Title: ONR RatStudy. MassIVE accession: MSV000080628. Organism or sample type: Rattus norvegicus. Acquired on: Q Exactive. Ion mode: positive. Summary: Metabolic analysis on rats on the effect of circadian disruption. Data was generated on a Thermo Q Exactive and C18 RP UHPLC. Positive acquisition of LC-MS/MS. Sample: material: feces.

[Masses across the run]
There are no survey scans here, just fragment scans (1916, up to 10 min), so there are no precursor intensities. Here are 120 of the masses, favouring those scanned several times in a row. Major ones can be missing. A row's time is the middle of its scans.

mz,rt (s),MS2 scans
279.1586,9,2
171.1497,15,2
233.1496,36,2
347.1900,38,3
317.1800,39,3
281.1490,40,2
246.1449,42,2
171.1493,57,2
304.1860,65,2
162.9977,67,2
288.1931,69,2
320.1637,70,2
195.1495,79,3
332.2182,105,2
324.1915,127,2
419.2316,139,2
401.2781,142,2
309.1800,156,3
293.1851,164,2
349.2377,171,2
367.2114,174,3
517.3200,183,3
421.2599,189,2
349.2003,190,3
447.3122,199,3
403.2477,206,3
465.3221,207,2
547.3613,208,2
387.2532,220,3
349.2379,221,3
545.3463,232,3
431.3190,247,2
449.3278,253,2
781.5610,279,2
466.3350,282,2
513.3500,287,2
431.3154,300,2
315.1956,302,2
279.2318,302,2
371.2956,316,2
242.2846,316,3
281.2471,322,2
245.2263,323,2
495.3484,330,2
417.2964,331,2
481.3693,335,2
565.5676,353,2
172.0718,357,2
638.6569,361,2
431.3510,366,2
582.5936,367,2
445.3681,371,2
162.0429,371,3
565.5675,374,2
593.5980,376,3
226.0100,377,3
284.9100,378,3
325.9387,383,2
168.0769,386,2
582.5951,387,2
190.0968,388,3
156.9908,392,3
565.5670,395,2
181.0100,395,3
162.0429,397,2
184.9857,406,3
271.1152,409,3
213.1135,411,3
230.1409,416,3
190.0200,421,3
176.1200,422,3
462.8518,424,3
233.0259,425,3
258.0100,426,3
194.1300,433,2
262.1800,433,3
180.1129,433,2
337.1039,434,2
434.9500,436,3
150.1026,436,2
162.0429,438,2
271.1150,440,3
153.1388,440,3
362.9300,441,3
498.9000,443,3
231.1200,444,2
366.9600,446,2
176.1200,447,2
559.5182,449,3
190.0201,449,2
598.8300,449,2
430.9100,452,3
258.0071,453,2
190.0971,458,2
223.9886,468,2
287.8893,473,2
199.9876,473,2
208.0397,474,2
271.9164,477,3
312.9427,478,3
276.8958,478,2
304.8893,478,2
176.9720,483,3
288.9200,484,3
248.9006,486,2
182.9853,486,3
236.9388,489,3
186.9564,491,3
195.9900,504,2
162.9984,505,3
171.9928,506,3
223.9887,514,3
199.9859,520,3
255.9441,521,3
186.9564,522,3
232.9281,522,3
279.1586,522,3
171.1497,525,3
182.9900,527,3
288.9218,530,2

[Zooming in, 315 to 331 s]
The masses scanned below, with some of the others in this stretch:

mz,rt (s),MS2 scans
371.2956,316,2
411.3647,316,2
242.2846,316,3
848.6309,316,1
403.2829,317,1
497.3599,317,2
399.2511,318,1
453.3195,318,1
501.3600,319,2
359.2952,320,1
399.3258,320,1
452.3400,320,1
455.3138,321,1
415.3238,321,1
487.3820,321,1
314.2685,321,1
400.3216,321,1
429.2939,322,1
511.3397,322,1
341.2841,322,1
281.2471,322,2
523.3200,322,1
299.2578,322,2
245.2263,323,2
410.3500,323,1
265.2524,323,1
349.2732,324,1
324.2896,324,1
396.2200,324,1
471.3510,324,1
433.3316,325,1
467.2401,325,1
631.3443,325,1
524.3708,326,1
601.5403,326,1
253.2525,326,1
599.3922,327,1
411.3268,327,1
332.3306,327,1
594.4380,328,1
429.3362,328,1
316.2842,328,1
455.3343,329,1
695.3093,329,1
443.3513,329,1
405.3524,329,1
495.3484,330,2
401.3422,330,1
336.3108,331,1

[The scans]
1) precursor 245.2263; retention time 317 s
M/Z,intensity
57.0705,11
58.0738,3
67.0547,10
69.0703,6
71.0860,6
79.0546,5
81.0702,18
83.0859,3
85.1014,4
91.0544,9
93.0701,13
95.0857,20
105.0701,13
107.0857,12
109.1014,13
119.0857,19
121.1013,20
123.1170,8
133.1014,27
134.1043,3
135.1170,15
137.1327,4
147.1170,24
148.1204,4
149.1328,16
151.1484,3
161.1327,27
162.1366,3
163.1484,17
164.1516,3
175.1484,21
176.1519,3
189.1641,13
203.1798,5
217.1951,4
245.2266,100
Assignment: Composition C18H29+; not identified further. Estimated probability 1.00.
Assigned peaks:
  245.2266 C18H29+ (precursor)
  217.1951 C16H25+ loss of C2H4
  203.1798 C15H23+ loss of C3H6
  189.1641 C14H21+ loss of C4H8
  175.1484 C13H19+ loss of C5H10
  163.1484 C12H19+ loss of C6H10
  161.1327 C12H17+ loss of C6H12
  151.1484 C11H19+ loss of C7H10
  149.1328 C11H17+ loss of C7H12
  147.1170 C11H15+ loss of C7H14
  137.1327 C10H17+ loss of C8H12
  135.1170 C10H15+ loss of C8H14
  133.1014 C10H13+ loss of C8H16
  123.1170 C9H15+ loss of C9H14
  121.1013 C9H13+ loss of C9H16
  119.0857 C9H11+ loss of C9H18
  109.1014 C8H13+ loss of C10H16
  107.0857 C8H11+ loss of C10H18
  105.0701 C8H9+ loss of C10H20
  95.0857 C7H11+ loss of C11H18
  93.0701 C7H9+ loss of C11H20
  91.0544 C7H7+ loss of C11H22
  85.1014 C6H13+ loss of C12H16
  83.0859 C6H11+ loss of C12H18
  81.0702 C6H9+ loss of C12H20
  79.0546 C6H7+ loss of C12H22
  71.0860 C5H11+ loss of C13H18
  69.0703 C5H9+ loss of C13H20
  67.0547 C5H7+ loss of C13H22
  57.0705 C4H9+ loss of C14H20

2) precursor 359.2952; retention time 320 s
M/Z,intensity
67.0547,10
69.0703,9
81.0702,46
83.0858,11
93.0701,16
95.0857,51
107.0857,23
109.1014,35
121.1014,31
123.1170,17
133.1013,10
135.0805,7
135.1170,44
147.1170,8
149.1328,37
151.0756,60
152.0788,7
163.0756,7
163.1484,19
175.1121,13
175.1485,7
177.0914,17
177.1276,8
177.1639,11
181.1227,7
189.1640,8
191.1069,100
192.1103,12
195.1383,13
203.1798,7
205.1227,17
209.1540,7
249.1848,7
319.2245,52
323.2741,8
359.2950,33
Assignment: [M+H-H2O]+ of C24H40O3; a weak lead is Lithocholic acid, CC(CCC(=O)O)C1CCC2C3CCC4CC(O)CCC4(C)C3CCC12C or something close to it. Estimated probability 0.58. Class: Steroids and steroid derivatives.
Assigned peaks:
  359.2950 C24H39O2+ (precursor)
  323.2741 C24H35+ loss of 2 H2O
  249.1848 C16H25O2+ loss of C8H14
  209.1540 C13H21O2+ loss of C11H18
  205.1227 C13H17O2+ loss of C11H22
  203.1798 C15H23+ loss of C9H16O2
  195.1383 C12H19O2+ loss of C12H20
  191.1069 C12H15O2+ loss of C12H24
  189.1640 C14H21+ loss of C10H18O2
  181.1227 C11H17O2+ loss of C13H22
  177.1639 C13H21+ loss of C11H18O2
  177.1276 C12H17O+ loss of C12H22O
  177.0914 C11H13O2+ loss of C13H26
  175.1485 C13H19+ loss of C11H20O2
  175.1121 C12H15O+ loss of C12H24O
  163.1484 C12H19+ loss of C12H20O2
  163.0756 C10H11O2+ loss of C14H28
  151.0756 C9H11O2+
  149.1328 C11H17+
  147.1170 C11H15+
  135.1170 C10H15+
  135.0805 C9H11O+
  133.1013 C10H13+
  123.1170 C9H15+
  121.1014 C9H13+
  109.1014 C8H13+
  107.0857 C8H11+
  95.0857 C7H11+
  93.0701 C7H9+
  83.0858 C6H11+
  81.0702 C6H9+
  69.0703 C5H9+
  67.0547 C5H7+

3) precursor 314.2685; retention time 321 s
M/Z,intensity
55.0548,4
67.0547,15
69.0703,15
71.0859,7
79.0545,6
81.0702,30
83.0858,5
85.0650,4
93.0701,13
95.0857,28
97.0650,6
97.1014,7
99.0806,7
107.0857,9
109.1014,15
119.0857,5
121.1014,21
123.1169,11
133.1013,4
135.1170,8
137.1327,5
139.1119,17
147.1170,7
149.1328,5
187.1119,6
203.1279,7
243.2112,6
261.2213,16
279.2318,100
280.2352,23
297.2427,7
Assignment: Composition C18H36NO3+; not identified further. Estimated probability 1.00.
Assigned peaks:
  297.2427 C18H33O3+ loss of NH3
  279.2318 C18H31O2+ loss of H2O + NH3
  261.2213 C18H29O+ loss of 2 H2O + NH3
  243.2112 C18H27+
  149.1328 C11H17+
  147.1170 C11H15+
  139.1119 C9H15O+ loss of C9H21NO2
  137.1327 C10H17+ loss of C8H19NO3
  135.1170 C10H15+
  133.1013 C10H13+
  123.1169 C9H15+ loss of C9H21NO3
  121.1014 C9H13+
  119.0857 C9H11+
  109.1014 C8H13+
  107.0857 C8H11+
  99.0806 C6H11O+
  97.1014 C7H13+
  97.0650 C6H9O+
  95.0857 C7H11+
  93.0701 C7H9+
  85.0650 C5H9O+
  83.0858 C6H11+
  81.0702 C6H9+
  79.0545 C6H7+
  71.0859 C5H11+
  69.0703 C5H9+
  67.0547 C5H7+
  55.0548 C4H7+

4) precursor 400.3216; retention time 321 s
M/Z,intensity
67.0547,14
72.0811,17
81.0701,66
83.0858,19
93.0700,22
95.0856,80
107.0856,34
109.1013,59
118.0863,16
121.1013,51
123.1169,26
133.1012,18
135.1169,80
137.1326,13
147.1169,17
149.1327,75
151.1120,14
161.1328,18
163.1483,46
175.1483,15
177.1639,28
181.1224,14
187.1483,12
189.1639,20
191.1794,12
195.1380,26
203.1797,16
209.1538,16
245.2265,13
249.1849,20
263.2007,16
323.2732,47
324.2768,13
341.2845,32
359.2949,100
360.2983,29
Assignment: Composition C26H42NO2+; not identified further. Estimated probability 0.97.
Assigned peaks:
  359.2949 C24H39O2+ loss of C2H3N
  341.2845 C24H37O+ loss of C2H5NO
  323.2732 C24H35+ loss of C2H7NO2
  263.2007 C17H27O2+ loss of C9H15N
  249.1849 C16H25O2+ loss of C10H17N
  245.2265 C18H29+ loss of C8H13NO2
  209.1538 C13H21O2+ loss of C13H21N
  203.1797 C15H23+ loss of C11H19NO2
  195.1380 C12H19O2+
  191.1794 C14H23+
  189.1639 C14H21+
  187.1483 C14H19+
  181.1224 C11H17O2+
  177.1639 C13H21+
  175.1483 C13H19+
  163.1483 C12H19+
  161.1328 C12H17+
  151.1120 C10H15O+
  149.1327 C11H17+
  147.1169 C11H15+
  137.1326 C10H17+
  135.1169 C10H15+
  133.1012 C10H13+
  123.1169 C9H15+
  121.1013 C9H13+
  118.0863 C5H12NO2+
  109.1013 C8H13+
  107.0856 C8H11+
  95.0856 C7H11+
  93.0700 C7H9+
  83.0858 C6H11+
  81.0701 C6H9+
  72.0811 C4H10N+
  67.0547 C5H7+

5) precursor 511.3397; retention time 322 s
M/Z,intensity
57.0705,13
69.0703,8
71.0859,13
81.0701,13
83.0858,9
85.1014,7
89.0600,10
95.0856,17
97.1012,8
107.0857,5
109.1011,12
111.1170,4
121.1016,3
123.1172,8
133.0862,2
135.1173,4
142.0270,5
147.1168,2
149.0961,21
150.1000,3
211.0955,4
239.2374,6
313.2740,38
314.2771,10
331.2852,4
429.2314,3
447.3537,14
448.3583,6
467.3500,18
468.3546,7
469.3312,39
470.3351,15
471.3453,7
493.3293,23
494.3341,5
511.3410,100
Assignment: Ion C30H48NaO5+, likely [M+Na]+ of C30H48O5; structure open. Estimated probability 0.95.
Assigned peaks:
  511.3410 C30H48NaO5+ (precursor)
  493.3293 C30H46NaO4+ loss of H2O
  467.3500 C29H48NaO3+ loss of CO2
  331.2852 C19H39O4+ loss of C11H9NaO
  313.2740 C19H37O3+ loss of C11H11NaO2
  239.2374 C16H31O+
  149.0961 C10H13O+
  147.1168 C11H15+
  142.0270 C6H6O4+•
  135.1173 C10H15+
  123.1172 C9H15+
  121.1016 C9H13+
  111.1170 C8H15+
  109.1011 C8H13+
  107.0857 C8H11+
  97.1012 C7H13+
  95.0856 C7H11+
  85.1014 C6H13+
  83.0858 C6H11+
  81.0701 C6H9+
  71.0859 C5H11+
  69.0703 C5H9+
  57.0705 C4H9+

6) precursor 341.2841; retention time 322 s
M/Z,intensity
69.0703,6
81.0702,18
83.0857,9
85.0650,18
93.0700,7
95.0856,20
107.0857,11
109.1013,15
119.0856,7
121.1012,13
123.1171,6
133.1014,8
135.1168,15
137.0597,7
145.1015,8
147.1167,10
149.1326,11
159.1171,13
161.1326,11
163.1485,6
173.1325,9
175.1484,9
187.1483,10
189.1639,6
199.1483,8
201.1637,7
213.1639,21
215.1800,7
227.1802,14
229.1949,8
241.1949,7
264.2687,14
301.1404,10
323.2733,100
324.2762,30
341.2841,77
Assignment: Elutes with scan 2, and together they fit one molecule, C24H40O3, as [M+H-H2O]+ there and [M+H-2H2O]+ here. That would make the ion C24H37O+.
Assigned peaks:
  341.2841 C24H37O+ (precursor)
  323.2733 C24H35+ loss of H2O
  241.1949 C18H25+ loss of C6H12O
  229.1949 C17H25+ loss of C7H12O
  227.1802 C17H23+ loss of C7H14O
  215.1800 C16H23+ loss of C8H14O
  213.1639 C16H21+ loss of C8H16O
  201.1637 C15H21+ loss of C9H16O
  199.1483 C15H19+ loss of C9H18O
  189.1639 C14H21+ loss of C10H16O
  187.1483 C14H19+ loss of C10H18O
  175.1484 C13H19+ loss of C11H18O
  173.1325 C13H17+ loss of C11H20O
  163.1485 C12H19+ loss of C12H18O
  161.1326 C12H17+ loss of C12H20O
  159.1171 C12H15+ loss of C12H22O
  149.1326 C11H17+ loss of C13H20O
  147.1167 C11H15+ loss of C13H22O
  145.1015 C11H13+ loss of C13H24O
  135.1168 C10H15+
  133.1014 C10H13+
  123.1171 C9H15+
  121.1012 C9H13+
  119.0856 C9H11+
  109.1013 C8H13+
  107.0857 C8H11+
  95.0856 C7H11+
  93.0700 C7H9+
  85.0650 C5H9O+
  83.0857 C6H11+
  81.0702 C6H9+
  69.0703 C5H9+

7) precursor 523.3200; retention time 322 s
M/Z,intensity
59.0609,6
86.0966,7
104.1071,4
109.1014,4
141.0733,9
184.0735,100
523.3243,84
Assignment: Candidate ion formulas, none certain: C28H47N2O5S+ 0.26. Low-mass fragments fit 86.0966 C5H12N+, 59.0609 C2H7N2+.

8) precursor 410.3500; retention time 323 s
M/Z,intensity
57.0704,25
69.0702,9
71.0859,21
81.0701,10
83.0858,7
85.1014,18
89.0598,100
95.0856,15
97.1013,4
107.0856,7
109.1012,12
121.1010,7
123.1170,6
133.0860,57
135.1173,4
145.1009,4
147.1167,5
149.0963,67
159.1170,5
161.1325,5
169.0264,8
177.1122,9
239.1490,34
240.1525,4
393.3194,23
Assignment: Ion C21H48NO6+, likely [M+NH4]+ of C21H44O6; structure open. Estimated probability 0.98.
Assigned peaks:
  393.3194 C21H45O6+ loss of NH3
  239.1490 C10H23O6+ loss of C11H25N
  161.1325 C12H17+
  159.1170 C12H15+
  149.0963 C10H13O+
  147.1167 C11H15+
  145.1009 C11H13+
  135.1173 C10H15+
  123.1170 C9H15+
  121.1010 C9H13+
  109.1012 C8H13+
  107.0856 C8H11+
  97.1013 C7H13+
  95.0856 C7H11+
  85.1014 C6H13+
  83.0858 C6H11+
  81.0701 C6H9+
  71.0859 C5H11+
  69.0702 C5H9+
  57.0704 C4H9+
Chance of each structure for C21H44O6 [M+NH4]+:
  2-[2-[2-[2-(2-undecoxyethoxy)ethoxy]ethoxy]ethoxy]ethanol, CCCCCCCCCCCOCCOCCOCCOCCOCCO 0.48
  CCCCCCC(C)CCCOCCOCCOCCOCCOCCO 0.03
  none of these 0.49

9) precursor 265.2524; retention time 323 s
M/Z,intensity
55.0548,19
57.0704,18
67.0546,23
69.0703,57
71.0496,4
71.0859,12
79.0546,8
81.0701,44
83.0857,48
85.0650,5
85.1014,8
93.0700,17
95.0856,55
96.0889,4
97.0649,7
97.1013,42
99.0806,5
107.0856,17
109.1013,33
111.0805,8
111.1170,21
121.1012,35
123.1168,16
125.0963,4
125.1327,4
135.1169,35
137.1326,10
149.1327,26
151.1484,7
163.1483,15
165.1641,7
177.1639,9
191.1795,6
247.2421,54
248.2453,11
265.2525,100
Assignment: Composition C18H33O+; not identified further. Estimated probability 1.00. Class: Fatty Acyls.
Assigned peaks:
  265.2525 C18H33O+ (precursor)
  247.2421 C18H31+ loss of H2O
  191.1795 C14H23+ loss of C4H10O
  177.1639 C13H21+ loss of C5H12O
  165.1641 C12H21+ loss of C6H12O
  163.1483 C12H19+ loss of C6H14O
  151.1484 C11H19+ loss of C7H14O
  149.1327 C11H17+ loss of C7H16O
  137.1326 C10H17+ loss of C8H16O
  135.1169 C10H15+ loss of C8H18O
  125.1327 C9H17+ loss of C9H16O
  125.0963 C8H13O+ loss of C10H20
  123.1168 C9H15+ loss of C9H18O
  121.1012 C9H13+ loss of C9H20O
  111.1170 C8H15+ loss of C10H18O
  111.0805 C7H11O+ loss of C11H22
  109.1013 C8H13+ loss of C10H20O
  107.0856 C8H11+ loss of C10H22O
  99.0806 C6H11O+ loss of C12H22
  97.1013 C7H13+ loss of C11H20O
  97.0649 C6H9O+ loss of C12H24
  95.0856 C7H11+ loss of C11H22O
  93.0700 C7H9+ loss of C11H24O
  85.1014 C6H13+ loss of C12H20O
  85.0650 C5H9O+ loss of C13H24
  83.0857 C6H11+ loss of C12H22O
  81.0701 C6H9+ loss of C12H24O
  79.0546 C6H7+ loss of C12H26O
  71.0859 C5H11+ loss of C13H22O
  71.0496 C4H7O+ loss of C14H26
  69.0703 C5H9+ loss of C13H24O
  67.0546 C5H7+ loss of C13H26O
  57.0704 C4H9+
  55.0548 C4H7+

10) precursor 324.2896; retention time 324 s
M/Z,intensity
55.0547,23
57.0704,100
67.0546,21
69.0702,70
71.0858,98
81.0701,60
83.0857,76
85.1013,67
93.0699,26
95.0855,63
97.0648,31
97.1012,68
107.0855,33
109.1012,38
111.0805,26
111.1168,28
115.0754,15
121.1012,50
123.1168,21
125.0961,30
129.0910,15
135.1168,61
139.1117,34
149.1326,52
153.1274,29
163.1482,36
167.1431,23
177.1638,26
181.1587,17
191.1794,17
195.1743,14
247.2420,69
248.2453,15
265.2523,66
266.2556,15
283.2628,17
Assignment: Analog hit: FA 18:1 amide | [M+H]+ | delta +42.0106 | +C2H2O. That gives C20H37NO2 ([M+H]+). Reads as an acetyl group added. Treat the relationship as a lead only.
Assigned peaks:
  265.2523 C18H33O+ loss of C2H5NO
  247.2420 C18H31+ loss of C2H7NO2
  195.1743 C13H23O+ loss of C7H15NO
  191.1794 C14H23+ loss of C6H15NO2
  177.1638 C13H21+ loss of C7H17NO2
  167.1431 C11H19O+ loss of C9H19NO
  163.1482 C12H19+ loss of C8H19NO2
  153.1274 C10H17O+ loss of C10H21NO
  149.1326 C11H17+ loss of C9H21NO2
  139.1117 C9H15O+ loss of C11H23NO
  135.1168 C10H15+ loss of C10H23NO2
  125.0961 C8H13O+ loss of C12H25NO
  123.1168 C9H15+
  121.1012 C9H13+
  111.1168 C8H15+
  111.0805 C7H11O+
  109.1012 C8H13+
  107.0855 C8H11+
  97.1012 C7H13+
  97.0648 C6H9O+
  95.0855 C7H11+
  93.0699 C7H9+
  85.1013 C6H13+
  83.0857 C6H11+
  81.0701 C6H9+
  71.0858 C5H11+
  69.0702 C5H9+
  67.0546 C5H7+
  57.0704 C4H9+
  55.0547 C4H7+

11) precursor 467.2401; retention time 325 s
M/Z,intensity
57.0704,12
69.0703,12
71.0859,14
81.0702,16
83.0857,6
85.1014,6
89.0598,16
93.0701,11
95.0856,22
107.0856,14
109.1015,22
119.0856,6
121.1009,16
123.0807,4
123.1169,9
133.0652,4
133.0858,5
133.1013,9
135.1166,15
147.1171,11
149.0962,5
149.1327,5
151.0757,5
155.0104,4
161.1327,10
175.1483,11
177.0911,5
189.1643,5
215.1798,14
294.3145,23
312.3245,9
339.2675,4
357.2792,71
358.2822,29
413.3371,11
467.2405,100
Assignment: Low-mass fragments fit 161.1327 C12H17+, 149.1327 C11H17+, 147.1171 C11H15+, 135.1166 C10H15+, 133.1013 C10H13+, 123.1169 C9H15+, 121.1009 C9H13+, 119.0856 C9H11+, 109.1015 C8H13+, 107.0856 C8H11+, 95.0856 C7H11+, 93.0701 C7H9+, 89.0598 C4H9O2+, 85.1014 C6H13+, 83.0857 C6H11+, 81.0702 C6H9+, 71.0859 C5H11+, 69.0703 C5H9+, 57.0704 C4H9+. Possible markers: 89.0598 (polyethylene glycol unit).

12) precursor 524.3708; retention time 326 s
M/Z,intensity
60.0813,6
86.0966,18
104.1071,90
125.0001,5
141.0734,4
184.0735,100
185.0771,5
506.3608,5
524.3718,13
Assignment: Lipid: LPC 18:0 (C26H54NO7P, [M+H]+).
Assigned peaks:
  524.3718 C26H55NO7P+ (precursor)
  506.3608 C26H53NO6P+ loss of H2O
  184.0735 C5H15NO4P+
  125.0001 C2H6O4P+
  104.1071 C5H14NO+
  86.0966 C5H12N+
  60.0813 C3H10N+

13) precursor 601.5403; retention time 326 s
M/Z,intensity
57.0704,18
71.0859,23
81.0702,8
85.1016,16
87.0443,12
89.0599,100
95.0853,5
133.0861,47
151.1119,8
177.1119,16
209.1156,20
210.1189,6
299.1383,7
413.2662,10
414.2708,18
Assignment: Best ion formula, uncertain: C36H73O6+. Estimated probability 0.68.
Assigned peaks:
  151.1119 C10H15O+
  95.0853 C7H11+
  87.0443 C4H7O2+
  85.1016 C6H13+
  81.0702 C6H9+
  71.0859 C5H11+
  57.0704 C4H9+

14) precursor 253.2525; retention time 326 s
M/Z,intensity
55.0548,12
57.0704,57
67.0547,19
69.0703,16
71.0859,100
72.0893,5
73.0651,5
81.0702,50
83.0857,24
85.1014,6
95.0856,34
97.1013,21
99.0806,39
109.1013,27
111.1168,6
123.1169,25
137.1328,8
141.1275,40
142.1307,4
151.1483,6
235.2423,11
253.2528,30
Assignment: Composition C17H33O+; not identified further. Estimated probability 1.00.
Assigned peaks:
  253.2528 C17H33O+ (precursor)
  235.2423 C17H31+ loss of H2O
  151.1483 C11H19+ loss of C6H14O
  141.1275 C9H17O+ loss of C8H16
  137.1328 C10H17+ loss of C7H16O
  123.1169 C9H15+ loss of C8H18O
  111.1168 C8H15+ loss of C9H18O
  109.1013 C8H13+ loss of C9H20O
  99.0806 C6H11O+ loss of C11H22
  97.1013 C7H13+ loss of C10H20O
  95.0856 C7H11+ loss of C10H22O
  85.1014 C6H13+ loss of C11H20O
  83.0857 C6H11+ loss of C11H22O
  81.0702 C6H9+ loss of C11H24O
  73.0651 C4H9O+ loss of C13H24
  71.0859 C5H11+ loss of C12H22O
  69.0703 C5H9+ loss of C12H24O
  67.0547 C5H7+ loss of C12H26O
  57.0704 C4H9+ loss of C13H24O
  55.0548 C4H7+ loss of C13H26O

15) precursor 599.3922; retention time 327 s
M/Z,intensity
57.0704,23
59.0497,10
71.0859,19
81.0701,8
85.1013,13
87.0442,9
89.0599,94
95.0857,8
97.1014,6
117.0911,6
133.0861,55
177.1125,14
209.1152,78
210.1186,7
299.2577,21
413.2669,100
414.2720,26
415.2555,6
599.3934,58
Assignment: Ion C34H56NaO7+, likely [M+Na]+ of C34H56O7; structure open. Estimated probability 0.93.
Assigned peaks:
  599.3934 C34H56NaO7+ (precursor)
  299.2577 C18H35O3+
  209.1152 C10H18NaO3+
  117.0911 C6H13O2+
  97.1014 C7H13+
  95.0857 C7H11+
  87.0442 C4H7O2+
  85.1013 C6H13+
  81.0701 C6H9+
  71.0859 C5H11+
  59.0497 C3H7O+
  57.0704 C4H9+

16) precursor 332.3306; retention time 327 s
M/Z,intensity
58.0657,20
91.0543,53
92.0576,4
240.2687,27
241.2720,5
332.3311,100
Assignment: [M]+ of C23H42N; a weak lead is Benzyl-dimethyl-tetradecylammonium, CCCCCCCCCCCCCC[N+](C)(C)Cc1ccccc1 or something close to it. Estimated probability 0.67.
Assigned peaks:
  332.3311 C23H42N+ (precursor)
  240.2687 C16H34N+ loss of C7H8
  91.0543 C7H7+
  58.0657 C3H8N+

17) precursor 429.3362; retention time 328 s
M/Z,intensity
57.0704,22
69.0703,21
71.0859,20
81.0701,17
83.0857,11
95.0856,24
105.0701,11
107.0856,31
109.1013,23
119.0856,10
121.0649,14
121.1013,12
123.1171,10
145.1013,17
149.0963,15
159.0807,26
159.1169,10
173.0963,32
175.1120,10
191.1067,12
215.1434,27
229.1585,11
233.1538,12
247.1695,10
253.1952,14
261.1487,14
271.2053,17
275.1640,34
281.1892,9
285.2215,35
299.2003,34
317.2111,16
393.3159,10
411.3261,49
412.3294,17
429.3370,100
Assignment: Composition C28H45O3+; not identified further. Estimated probability 1.00.
Assigned peaks:
  429.3370 C28H45O3+ (precursor)
  411.3261 C28H43O2+ loss of H2O
  393.3159 C28H41O+ loss of 2 H2O
  317.2111 C20H29O3+ loss of C8H16
  299.2003 C20H27O2+ loss of C8H18O
  285.2215 C20H29O+ loss of C8H16O2
  275.1640 C17H23O3+ loss of C11H22
  271.2053 C19H27O+ loss of C9H18O2
  261.1487 C16H21O3+ loss of C12H24
  253.1952 C19H25+ loss of C9H20O3
  247.1695 C16H23O2+ loss of C12H22O
  233.1538 C15H21O2+ loss of C13H24O
  229.1585 C16H21O+
  215.1434 C15H19O+
  191.1067 C12H15O2+
  175.1120 C12H15O+
  173.0963 C12H13O+
  159.1169 C12H15+
  159.0807 C11H11O+
  149.0963 C10H13O+
  145.1013 C11H13+
  123.1171 C9H15+
  121.1013 C9H13+
  121.0649 C8H9O+
  119.0856 C9H11+
  109.1013 C8H13+
  107.0856 C8H11+
  105.0701 C8H9+
  95.0856 C7H11+
  83.0857 C6H11+
  81.0701 C6H9+
  71.0859 C5H11+
  69.0703 C5H9+
  57.0704 C4H9+

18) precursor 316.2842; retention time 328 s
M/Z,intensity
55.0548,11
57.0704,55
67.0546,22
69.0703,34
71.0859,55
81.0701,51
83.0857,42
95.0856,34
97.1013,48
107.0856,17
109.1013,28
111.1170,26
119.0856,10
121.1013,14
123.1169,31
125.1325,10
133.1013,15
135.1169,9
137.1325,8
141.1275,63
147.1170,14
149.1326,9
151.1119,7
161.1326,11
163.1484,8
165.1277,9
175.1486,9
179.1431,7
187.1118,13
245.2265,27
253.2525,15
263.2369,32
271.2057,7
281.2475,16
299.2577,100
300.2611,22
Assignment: Composition C18H38NO3+; not identified further. Estimated probability 1.00.
Assigned peaks:
  299.2577 C18H35O3+ loss of NH3
  281.2475 C18H33O2+ loss of H2O + NH3
  263.2369 C18H31O+ loss of 2 H2O + NH3
  253.2525 C17H33O+ loss of CH5NO2
  245.2265 C18H29+
  165.1277 C11H17O+
  163.1484 C12H19+
  161.1326 C12H17+
  151.1119 C10H15O+
  149.1326 C11H17+
  147.1170 C11H15+
  141.1275 C9H17O+ loss of C9H21NO2
  137.1325 C10H17+
  135.1169 C10H15+
  133.1013 C10H13+
  125.1325 C9H17+ loss of C9H21NO3
  123.1169 C9H15+
  121.1013 C9H13+
  119.0856 C9H11+
  111.1170 C8H15+
  109.1013 C8H13+
  107.0856 C8H11+
  97.1013 C7H13+
  95.0856 C7H11+
  83.0857 C6H11+
  81.0701 C6H9+
  71.0859 C5H11+
  69.0703 C5H9+
  67.0546 C5H7+
  57.0704 C4H9+
  55.0548 C4H7+

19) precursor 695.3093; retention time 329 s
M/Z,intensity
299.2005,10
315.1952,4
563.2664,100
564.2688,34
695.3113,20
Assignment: Best ion formula, uncertain: C39H43N4O8+. Estimated probability 0.53.
Assigned peaks:
  695.3113 C39H43N4O8+ (precursor)
  563.2664 C34H35N4O4+ loss of C5H8O4
  315.1952 C20H27O3+
  299.2005 C20H27O2+

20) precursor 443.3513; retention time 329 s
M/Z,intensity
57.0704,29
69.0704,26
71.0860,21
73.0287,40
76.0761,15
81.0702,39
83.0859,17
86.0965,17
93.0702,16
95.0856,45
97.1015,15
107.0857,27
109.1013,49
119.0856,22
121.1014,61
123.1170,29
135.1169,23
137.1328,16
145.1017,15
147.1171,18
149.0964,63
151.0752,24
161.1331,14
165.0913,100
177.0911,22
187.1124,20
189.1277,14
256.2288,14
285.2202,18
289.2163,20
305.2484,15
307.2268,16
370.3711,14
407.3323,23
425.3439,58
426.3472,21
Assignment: Level 4: C29H47O3+.
Assigned peaks:
  425.3439 C29H45O2+ loss of H2O
  407.3323 C29H43O+ loss of 2 H2O
  307.2268 C19H31O3+ loss of C10H16
  305.2484 C20H33O2+ loss of C9H14O
  289.2163 C19H29O2+ loss of C10H18O
  285.2202 C20H29O+ loss of C9H18O2
  189.1277 C13H17O+
  187.1124 C13H15O+
  177.0911 C11H13O2+
  165.0913 C10H13O2+
  161.1331 C12H17+
  151.0752 C9H11O2+
  149.0964 C10H13O+
  147.1171 C11H15+
  145.1017 C11H13+
  137.1328 C10H17+
  135.1169 C10H15+
  123.1170 C9H15+
  121.1014 C9H13+
  119.0856 C9H11+
  109.1013 C8H13+
  107.0857 C8H11+
  97.1015 C7H13+
  95.0856 C7H11+
  93.0702 C7H9+
  83.0859 C6H11+
  81.0702 C6H9+
  73.0287 C3H5O2+
  71.0860 C5H11+
  69.0704 C5H9+
  57.0704 C4H9+

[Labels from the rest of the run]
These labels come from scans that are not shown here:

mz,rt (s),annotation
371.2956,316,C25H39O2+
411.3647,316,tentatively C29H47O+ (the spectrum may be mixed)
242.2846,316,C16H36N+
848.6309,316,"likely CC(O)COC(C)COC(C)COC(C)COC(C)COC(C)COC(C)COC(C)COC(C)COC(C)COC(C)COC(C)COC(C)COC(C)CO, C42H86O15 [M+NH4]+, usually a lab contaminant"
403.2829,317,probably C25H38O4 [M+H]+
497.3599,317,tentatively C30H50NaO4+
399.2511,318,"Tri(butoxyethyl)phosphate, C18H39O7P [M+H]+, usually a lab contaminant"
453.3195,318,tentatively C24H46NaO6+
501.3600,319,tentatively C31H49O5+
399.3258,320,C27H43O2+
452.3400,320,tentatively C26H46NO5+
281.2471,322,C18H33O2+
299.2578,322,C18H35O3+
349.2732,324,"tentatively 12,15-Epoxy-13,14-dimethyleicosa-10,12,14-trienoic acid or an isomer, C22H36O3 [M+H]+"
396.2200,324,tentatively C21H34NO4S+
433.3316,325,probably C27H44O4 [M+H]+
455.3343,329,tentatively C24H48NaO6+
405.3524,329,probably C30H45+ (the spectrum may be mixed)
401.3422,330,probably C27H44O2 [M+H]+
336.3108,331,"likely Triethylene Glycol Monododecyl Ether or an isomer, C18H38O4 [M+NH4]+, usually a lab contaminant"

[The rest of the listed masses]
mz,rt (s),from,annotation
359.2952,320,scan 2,"tentatively Lithocholic acid or an isomer, C24H40O3 [M+H-H2O]+"
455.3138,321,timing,probably [M+Na]+ of the molecule that gives 433.3316 (C27H44O4)
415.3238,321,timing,probably [M+H-H2O]+ of the molecule that gives 433.3316 (C27H44O4)
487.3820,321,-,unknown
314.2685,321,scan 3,C18H36NO3+
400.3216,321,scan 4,C26H42NO2+
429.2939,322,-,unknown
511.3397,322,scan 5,probably C30H48O5 [M+Na]+
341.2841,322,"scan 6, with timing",probably [M+H-2H2O]+ of the molecule that gives 359.2952 (tentatively Lithocholic acid or an isomer)
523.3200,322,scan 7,unknown
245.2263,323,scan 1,C18H29+
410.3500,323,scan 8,probably C21H44O6 [M+NH4]+
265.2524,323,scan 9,C18H33O+
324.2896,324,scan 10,probably C20H37NO2 [M+H]+
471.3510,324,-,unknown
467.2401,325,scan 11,unknown
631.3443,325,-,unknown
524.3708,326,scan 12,"LPC 18:0, C26H54NO7P [M+H]+"
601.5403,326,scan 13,tentatively C36H73O6+
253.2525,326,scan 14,C17H33O+
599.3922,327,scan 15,probably C34H56O7 [M+Na]+
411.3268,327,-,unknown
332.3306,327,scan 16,"tentatively Benzyl-dimethyl-tetradecylammonium or an isomer, C23H42N [M]+, usually a lab contaminant"
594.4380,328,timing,probably [M+NH4]+ of the molecule that gives 599.3922 (C34H56O7)
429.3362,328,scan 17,C28H45O3+
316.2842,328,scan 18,C18H38NO3+
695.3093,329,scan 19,tentatively C39H43N4O8+
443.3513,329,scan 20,C29H47O3+
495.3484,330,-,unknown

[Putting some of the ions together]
- At 320 s, 2 masses probably come from one molecule, tentatively Lithocholic acid or an isomer (C24H40O3): 359.2952 [M+H-H2O]+ and 341.2841 [M+H-2H2O]+.
- At 325 s, 3 masses probably come from one molecule, C27H44O4: 433.3316 [M+H]+, 455.3138 [M+Na]+ and 415.3238 [M+H-H2O]+.
- At 327 s, 2 masses probably come from one molecule, C34H56O7: 599.3922 [M+Na]+ and 594.4380 [M+NH4]+.